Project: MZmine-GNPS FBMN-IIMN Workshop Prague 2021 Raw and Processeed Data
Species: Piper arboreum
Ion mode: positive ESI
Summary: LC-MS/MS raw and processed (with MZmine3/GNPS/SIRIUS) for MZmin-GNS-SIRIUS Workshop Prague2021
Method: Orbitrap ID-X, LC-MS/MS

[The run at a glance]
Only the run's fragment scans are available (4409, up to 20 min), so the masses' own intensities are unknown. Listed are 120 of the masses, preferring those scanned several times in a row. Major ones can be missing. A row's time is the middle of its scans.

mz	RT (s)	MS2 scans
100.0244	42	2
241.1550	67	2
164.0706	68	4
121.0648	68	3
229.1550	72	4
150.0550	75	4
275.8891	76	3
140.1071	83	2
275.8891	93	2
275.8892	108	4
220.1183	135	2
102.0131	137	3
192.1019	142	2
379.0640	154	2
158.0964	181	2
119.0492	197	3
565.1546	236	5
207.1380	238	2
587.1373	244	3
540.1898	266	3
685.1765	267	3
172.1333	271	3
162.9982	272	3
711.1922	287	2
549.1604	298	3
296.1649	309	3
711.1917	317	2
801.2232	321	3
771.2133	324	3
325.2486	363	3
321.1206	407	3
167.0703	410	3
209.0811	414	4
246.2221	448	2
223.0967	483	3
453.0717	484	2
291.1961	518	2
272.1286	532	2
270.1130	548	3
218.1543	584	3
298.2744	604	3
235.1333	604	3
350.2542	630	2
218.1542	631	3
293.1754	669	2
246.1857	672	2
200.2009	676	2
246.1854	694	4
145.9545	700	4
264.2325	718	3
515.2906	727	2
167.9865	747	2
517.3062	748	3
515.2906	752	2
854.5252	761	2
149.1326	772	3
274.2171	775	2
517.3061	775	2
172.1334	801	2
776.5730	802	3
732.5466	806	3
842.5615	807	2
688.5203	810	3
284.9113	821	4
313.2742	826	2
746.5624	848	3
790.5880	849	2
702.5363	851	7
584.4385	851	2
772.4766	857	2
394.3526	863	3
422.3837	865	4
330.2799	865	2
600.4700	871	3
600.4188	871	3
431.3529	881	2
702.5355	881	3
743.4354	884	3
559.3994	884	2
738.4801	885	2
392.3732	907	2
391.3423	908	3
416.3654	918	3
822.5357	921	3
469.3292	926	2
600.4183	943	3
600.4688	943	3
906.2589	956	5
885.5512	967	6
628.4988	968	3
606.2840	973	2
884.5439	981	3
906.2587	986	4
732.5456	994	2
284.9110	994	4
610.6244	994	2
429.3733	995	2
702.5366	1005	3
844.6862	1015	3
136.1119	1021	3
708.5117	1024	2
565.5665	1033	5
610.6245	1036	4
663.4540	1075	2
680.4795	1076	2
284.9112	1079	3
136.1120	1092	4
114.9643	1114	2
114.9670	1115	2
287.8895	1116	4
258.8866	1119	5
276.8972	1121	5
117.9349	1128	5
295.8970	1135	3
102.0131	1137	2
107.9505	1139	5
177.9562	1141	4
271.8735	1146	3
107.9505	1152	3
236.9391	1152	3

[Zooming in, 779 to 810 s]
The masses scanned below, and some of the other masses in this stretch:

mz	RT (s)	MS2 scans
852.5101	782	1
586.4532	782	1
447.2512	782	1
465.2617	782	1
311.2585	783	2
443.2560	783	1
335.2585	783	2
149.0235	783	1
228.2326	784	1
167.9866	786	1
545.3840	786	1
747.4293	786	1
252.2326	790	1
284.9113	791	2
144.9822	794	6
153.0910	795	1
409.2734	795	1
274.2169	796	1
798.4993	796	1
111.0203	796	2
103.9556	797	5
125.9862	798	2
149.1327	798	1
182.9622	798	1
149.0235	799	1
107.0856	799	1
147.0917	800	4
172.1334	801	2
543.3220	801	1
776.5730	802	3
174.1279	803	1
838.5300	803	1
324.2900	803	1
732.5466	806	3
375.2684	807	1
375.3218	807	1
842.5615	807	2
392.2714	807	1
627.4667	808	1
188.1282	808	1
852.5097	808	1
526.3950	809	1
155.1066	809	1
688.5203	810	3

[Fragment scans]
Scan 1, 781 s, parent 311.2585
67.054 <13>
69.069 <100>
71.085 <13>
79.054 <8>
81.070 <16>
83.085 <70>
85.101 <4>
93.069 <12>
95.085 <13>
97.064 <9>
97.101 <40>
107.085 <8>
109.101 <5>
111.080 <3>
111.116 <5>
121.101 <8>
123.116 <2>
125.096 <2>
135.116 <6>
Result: Ion formula C19H35O3+; adduct and structure open. Class: Glycerolipids.
Peaks:
67.054 = C5H7+
69.069 = C5H9+
71.085 = C5H11+
79.054 = C6H7+
81.070 = C6H9+
83.085 = C6H11+
93.069 = C7H9+
95.085 = C7H11+
97.064 = C6H9O+
97.101 = C7H13+
107.085 = C8H11+
109.101 = C8H13+
111.116 = C8H15+
121.101 = C9H13+
135.116 = C10H15+

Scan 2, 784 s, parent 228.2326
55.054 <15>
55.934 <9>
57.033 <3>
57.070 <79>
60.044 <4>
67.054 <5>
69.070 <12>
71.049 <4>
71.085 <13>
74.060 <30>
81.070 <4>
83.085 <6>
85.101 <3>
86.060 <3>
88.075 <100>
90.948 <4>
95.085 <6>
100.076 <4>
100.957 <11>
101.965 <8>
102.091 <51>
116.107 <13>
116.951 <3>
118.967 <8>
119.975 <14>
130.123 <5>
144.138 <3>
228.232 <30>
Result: Tetradecanamide, CCCCCCCCCCCCCC(N)=O or a close isomer (C14H29NO, [M+H]+). Class: Fatty Acyls.
Peaks:
55.054 = C4H7+
57.070 = C4H9+
67.054 = C5H7+
69.070 = C5H9+
71.049 = C4H7O+
71.085 = C5H11+
74.060 = C3H8NO+
81.070 = C6H9+
83.085 = C6H11+
88.075 = C4H10NO+
95.085 = C7H11+
102.091 = C5H12NO+
116.107 = C6H14NO+
130.123 = C7H16NO+
228.232 = precursor

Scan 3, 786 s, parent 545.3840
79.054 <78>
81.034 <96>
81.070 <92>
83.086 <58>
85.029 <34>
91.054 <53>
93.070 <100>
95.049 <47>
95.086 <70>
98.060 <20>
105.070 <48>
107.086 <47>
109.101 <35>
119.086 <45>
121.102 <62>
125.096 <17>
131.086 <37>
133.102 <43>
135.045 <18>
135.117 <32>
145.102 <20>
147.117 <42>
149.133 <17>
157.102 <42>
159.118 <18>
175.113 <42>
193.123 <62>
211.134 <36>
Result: Ion formula C33H53O6+; adduct and structure open.
Peaks:
79.054 = C6H7+
81.034 = C5H5O+
81.070 = C6H9+
83.086 = C6H11+
85.029 = C4H5O2+
91.054 = C7H7+
93.070 = C7H9+
95.049 = C6H7O+
95.086 = C7H11+
105.070 = C8H9+
107.086 = C8H11+
109.101 = C8H13+
119.086 = C9H11+
121.102 = C9H13+
125.096 = C8H13O+
133.102 = C10H13+

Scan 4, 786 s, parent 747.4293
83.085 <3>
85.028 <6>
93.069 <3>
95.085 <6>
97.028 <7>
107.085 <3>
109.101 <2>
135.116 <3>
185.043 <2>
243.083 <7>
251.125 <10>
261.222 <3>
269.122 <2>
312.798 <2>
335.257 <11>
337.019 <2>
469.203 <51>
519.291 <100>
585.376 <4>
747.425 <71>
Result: Likely formula C39H64O12 ([M+Na]+, ion C39H64NaO12+).
Peaks:
85.028 = C4H5O2+
95.085 = C7H11+
97.028 = C5H5O2+
243.083 = C9H16NaO6+
251.125 = C12H20NaO4+
335.257 = C21H35O3+
747.425 = precursor

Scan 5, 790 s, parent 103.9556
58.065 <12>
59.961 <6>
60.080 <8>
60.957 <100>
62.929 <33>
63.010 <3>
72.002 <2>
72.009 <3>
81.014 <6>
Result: Reads as inorganic or metal-containing ion.

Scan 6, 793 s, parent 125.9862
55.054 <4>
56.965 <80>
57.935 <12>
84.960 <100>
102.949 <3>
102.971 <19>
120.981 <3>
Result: Reads as calcium adduct ion (CaC3H4NO2+).

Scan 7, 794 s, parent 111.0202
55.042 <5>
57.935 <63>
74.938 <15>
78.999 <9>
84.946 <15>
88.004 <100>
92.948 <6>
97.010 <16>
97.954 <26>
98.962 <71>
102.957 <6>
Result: Reads as inorganic or metal-containing ion.

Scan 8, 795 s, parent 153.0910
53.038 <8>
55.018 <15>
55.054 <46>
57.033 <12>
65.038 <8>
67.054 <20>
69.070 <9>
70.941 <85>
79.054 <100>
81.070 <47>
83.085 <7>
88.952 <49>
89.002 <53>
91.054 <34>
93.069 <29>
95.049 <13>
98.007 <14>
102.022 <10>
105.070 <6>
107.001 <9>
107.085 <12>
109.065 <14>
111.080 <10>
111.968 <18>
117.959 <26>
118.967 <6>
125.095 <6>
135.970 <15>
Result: Ion formula C9H13O2+; adduct and structure open.
Peaks:
53.038 = C4H5+
55.018 = C3H3O+
55.054 = C4H7+
57.033 = C3H5O+
65.038 = C5H5+
67.054 = C5H7+
69.070 = C5H9+
79.054 = C6H7+
81.070 = C6H9+
83.085 = C6H11+
91.054 = C7H7+
93.069 = C7H9+
95.049 = C6H7O+
105.070 = C8H9+
107.085 = C8H11+
109.065 = C7H9O+
111.080 = C7H11O+
125.095 = C8H13O+

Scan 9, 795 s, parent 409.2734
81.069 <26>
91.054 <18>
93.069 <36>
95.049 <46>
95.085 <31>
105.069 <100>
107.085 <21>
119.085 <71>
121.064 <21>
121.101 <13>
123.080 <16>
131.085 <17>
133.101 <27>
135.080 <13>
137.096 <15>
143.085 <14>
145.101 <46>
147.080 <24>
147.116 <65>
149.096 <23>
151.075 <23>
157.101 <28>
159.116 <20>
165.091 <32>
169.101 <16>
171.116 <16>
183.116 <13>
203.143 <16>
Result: Likely formula C27H36O3 ([M+H]+, ion C27H37O3+).
Peaks:
81.069 = C6H9+
91.054 = C7H7+
93.069 = C7H9+
95.049 = C6H7O+
95.085 = C7H11+
105.069 = C8H9+
107.085 = C8H11+
119.085 = C9H11+
121.064 = C8H9O+
121.101 = C9H13+
123.080 = C8H11O+
131.085 = C10H11+
133.101 = C10H13+
135.080 = C9H11O+
137.096 = C9H13O+
143.085 = C11H11+
145.101 = C11H13+
147.080 = C10H11O+
147.116 = C11H15+
149.096 = C10H13O+
151.075 = C9H11O2+
157.101 = C12H13+
159.116 = C12H15+
165.091 = C10H13O2+
169.101 = C13H13+
171.116 = C13H15+
183.116 = C14H15+
203.143 = C14H19O+
Possible structures for C27H36O3 [M+H]+ (probability):
Apo-10'-violaxanthal, CC(C=CC=O)=CC=CC=C(C)C=CC=C(C)C=CC12OC1(C)CC(O)CC2(C)C 0.23
CC(C=CC=O)=CC=CC=C(C)C=CC=C(C)C1C=C2C(C)(C)CC(O)CC2(C)O1 (in silico) 0.05
CC(=O)CCCC(C)(C)C(=O)C=CC(C)=CC=CC(C)=CC=CC=C(C)C=CC=O 0.03
not listed 0.69

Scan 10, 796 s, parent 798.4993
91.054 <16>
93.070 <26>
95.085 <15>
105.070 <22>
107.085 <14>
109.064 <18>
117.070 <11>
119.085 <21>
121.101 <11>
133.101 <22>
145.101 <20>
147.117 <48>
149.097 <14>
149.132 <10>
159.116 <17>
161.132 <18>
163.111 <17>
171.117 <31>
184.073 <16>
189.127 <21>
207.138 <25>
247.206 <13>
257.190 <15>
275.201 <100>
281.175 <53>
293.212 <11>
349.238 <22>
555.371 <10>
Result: Best ion formula, uncertain: C42H72NO13+.
Peaks:
91.054 = C7H7+
93.070 = C7H9+
95.085 = C7H11+
105.070 = C8H9+
107.085 = C8H11+
109.064 = C7H9O+
117.070 = C9H9+
119.085 = C9H11+
121.101 = C9H13+
133.101 = C10H13+
145.101 = C11H13+
147.117 = C11H15+
149.097 = C10H13O+
149.132 = C11H17+
159.116 = C12H15+
161.132 = C12H17+
163.111 = C11H15O+
171.117 = C13H15+
189.127 = C13H17O+
207.138 = C13H19O2+
257.190 = C18H25O+
275.201 = C18H27O2+
281.175 = C16H25O4+
293.212 = C21H27N+•
349.238 = C24H31NO+•
555.371 = C27H55O11+

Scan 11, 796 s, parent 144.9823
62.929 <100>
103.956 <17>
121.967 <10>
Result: Reads as inorganic or metal-containing ion.

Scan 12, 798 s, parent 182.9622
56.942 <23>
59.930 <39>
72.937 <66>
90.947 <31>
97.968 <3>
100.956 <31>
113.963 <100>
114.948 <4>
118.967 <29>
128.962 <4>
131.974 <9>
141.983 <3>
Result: Reads as inorganic or metal-containing ion.

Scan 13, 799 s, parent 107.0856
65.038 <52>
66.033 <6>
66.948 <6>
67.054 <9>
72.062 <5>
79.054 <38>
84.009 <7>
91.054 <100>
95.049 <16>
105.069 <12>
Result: Ion formula C8H11+; adduct and structure open.
Peaks:
65.038 = C5H5+
67.054 = C5H7+
79.054 = C6H7+
91.054 = C7H7+

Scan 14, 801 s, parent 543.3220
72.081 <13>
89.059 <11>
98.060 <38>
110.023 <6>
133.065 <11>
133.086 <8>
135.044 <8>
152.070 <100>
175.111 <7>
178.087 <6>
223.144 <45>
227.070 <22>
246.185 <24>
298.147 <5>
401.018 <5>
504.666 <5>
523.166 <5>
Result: Candidate ion formulas, none certain: C34H43N2O4+, score 0.52. Top candidate: [M+H]+ of C34H42N2O4. Under C34H43N2O4+: peaks explained: 246.185 C16H24NO+, 227.070 C14H11O3+, 223.144 C12H19N2O2+, 175.111 C12H15O+, 152.070 C8H10NO2+, 135.044 C8H7O2+, 133.065 C9H9O+, 110.023 C5H4NO2+, 98.060 C5H8NO+, 72.081 C4H10N+.

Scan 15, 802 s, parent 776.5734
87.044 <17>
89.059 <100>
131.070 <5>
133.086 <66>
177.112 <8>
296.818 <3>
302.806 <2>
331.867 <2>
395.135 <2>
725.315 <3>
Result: Best ion formula, uncertain: C38H82NO14+.
Peaks:
87.044 = C4H7O2+
89.059 = C4H9O2+
131.070 = C6H11O3+
133.086 = C6H13O3+
177.112 = C8H17O4+
Possible structures for C38H78O14 [M+NH4]+ (probability):
CCCCCCCCCCCCOCCOCCOCCOCCOCCOCCOCCOCCOCCOCCOCCOCCOCCO 0.42
not listed 0.58

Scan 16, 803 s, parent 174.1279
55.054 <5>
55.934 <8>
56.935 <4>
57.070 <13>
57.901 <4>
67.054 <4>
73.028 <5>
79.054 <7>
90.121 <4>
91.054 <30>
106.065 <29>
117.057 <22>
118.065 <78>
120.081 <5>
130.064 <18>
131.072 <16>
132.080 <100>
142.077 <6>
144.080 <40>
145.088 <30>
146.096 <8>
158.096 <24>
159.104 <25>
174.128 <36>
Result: Putatively 2,2,4-Trimethyl-1,2-dihydroquinoline (C12H15N, [M+H]+): CC1=CC(C)(C)Nc2ccccc21.
Peaks:
57.070 = C4H9+
79.054 = C6H7+
91.054 = C7H7+
106.065 = C7H8N+
117.057 = C8H7N+•
118.065 = C8H8N+
120.081 = C8H10N+
130.064 = C9H8N+
131.072 = C9H9N+•
132.080 = C9H10N+
144.080 = C10H10N+
145.088 = C10H11N+•
146.096 = C10H12N+
158.096 = C11H12N+
159.104 = C11H13N+•
174.128 = precursor

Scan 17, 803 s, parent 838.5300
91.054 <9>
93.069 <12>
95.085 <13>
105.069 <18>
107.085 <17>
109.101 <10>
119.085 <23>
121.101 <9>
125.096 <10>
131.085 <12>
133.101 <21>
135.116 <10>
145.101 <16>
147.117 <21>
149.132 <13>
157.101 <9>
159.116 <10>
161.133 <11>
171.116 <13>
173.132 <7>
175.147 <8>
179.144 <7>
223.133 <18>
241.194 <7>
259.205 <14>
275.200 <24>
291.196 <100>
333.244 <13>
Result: Fragments with one fitting formula: 173.132 C13H17+, 171.116 C13H15+, 159.116 C12H15+, 157.101 C12H13+, 149.132 C11H17+, 147.117 C11H15+, 145.101 C11H13+, 135.116 C10H15+, 133.101 C10H13+, 131.085 C10H11+, 125.096 C8H13O+, 121.101 C9H13+, 119.085 C9H11+, 109.101 C8H13+, 107.085 C8H11+, 105.069 C8H9+, 95.085 C7H11+, 93.069 C7H9+, 91.054 C7H7+.

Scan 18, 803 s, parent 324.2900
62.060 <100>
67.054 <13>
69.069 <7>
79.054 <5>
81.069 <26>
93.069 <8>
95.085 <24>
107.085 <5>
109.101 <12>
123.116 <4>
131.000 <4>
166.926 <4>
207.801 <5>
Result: Lipid NAE 18:2 (C20H37NO2, [M+H]+); chains and positions are not fixed.
Peaks:
62.060 = C2H8NO+
67.054 = C5H7+
69.069 = C5H9+
79.054 = C6H7+
81.069 = C6H9+
93.069 = C7H9+
95.085 = C7H11+
107.085 = C8H11+
109.101 = C8H13+
123.116 = C9H15+

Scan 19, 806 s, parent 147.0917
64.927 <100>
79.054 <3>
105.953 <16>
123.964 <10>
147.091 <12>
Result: Best ion formula, uncertain: C9H11N2+. This spectrum alone may not be enough to confirm it. Some main peaks are unassigned, so the spectrum may be mixed.

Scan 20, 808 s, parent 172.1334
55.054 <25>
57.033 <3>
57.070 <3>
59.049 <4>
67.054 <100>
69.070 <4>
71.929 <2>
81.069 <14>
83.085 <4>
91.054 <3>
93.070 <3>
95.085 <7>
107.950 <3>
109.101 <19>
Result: Ion formula C9H18NO2+; adduct and structure open.
Peaks:
55.054 = C4H7+
67.054 = C5H7+
81.069 = C6H9+
95.085 = C7H11+
109.101 = C8H13+

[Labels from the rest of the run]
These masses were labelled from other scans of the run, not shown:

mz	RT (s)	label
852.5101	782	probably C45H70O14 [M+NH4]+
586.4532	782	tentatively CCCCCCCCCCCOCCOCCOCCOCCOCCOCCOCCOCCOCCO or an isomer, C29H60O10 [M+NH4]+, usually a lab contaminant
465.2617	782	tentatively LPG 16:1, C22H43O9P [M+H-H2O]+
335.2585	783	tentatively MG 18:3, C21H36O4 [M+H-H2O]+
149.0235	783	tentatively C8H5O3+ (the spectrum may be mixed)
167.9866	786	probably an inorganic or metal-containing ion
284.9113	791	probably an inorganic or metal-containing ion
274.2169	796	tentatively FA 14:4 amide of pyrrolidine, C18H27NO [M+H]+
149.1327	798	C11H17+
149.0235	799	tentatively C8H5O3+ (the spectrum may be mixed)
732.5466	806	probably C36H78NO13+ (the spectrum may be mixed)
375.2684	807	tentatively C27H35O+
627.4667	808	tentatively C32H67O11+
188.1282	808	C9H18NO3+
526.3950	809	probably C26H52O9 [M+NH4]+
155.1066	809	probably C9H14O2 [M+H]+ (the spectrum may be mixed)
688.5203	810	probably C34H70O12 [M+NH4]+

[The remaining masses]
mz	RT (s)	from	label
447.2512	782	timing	probably [M+H-2H2O]+ of the molecule that gives 465.2617 (tentatively LPG 16:1)
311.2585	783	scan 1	C19H35O3+
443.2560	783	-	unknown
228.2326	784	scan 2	Tetradecanamide or an isomer, C14H29NO [M+H]+, usually a lab contaminant
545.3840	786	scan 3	C33H53O6+
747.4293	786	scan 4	probably C39H64O12 [M+Na]+
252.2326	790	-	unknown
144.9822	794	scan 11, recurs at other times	probably an inorganic or metal-containing ion (perhaps background, or a peak's tail)
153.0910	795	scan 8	C9H13O2+
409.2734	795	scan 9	probably C27H36O3 [M+H]+
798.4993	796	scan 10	tentatively C42H72NO13+
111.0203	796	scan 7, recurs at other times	probably an inorganic or metal-containing ion (perhaps background, or a peak's tail)
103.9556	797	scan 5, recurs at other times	probably an inorganic or metal-containing ion (perhaps background, or a peak's tail)
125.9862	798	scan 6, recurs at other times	probably a calcium adduct ion (perhaps background, or a peak's tail)
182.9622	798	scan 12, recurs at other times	probably an inorganic or metal-containing ion (perhaps background, or a peak's tail)
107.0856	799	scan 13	C8H11+
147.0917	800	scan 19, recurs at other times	tentatively C9H11N2+ (the spectrum may be mixed) (perhaps background, or a peak's tail)
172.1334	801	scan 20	C9H18NO2+
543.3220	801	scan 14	unknown
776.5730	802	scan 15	tentatively C38H82NO14+
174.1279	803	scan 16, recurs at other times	putatively 2,2,4-Trimethyl-1,2-dihydroquinoline, C12H15N [M+H]+, usually a lab contaminant (perhaps background, or a peak's tail)
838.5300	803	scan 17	unknown
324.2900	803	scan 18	NAE 18:2, C20H37NO2 [M+H]+
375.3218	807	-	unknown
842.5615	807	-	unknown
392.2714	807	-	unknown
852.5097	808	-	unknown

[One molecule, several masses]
- At 782 s, 2 masses probably come from one molecule, tentatively LPG 16:1 (C22H43O9P): 465.2617 [M+H-H2O]+ and 447.2512 [M+H-2H2O]+.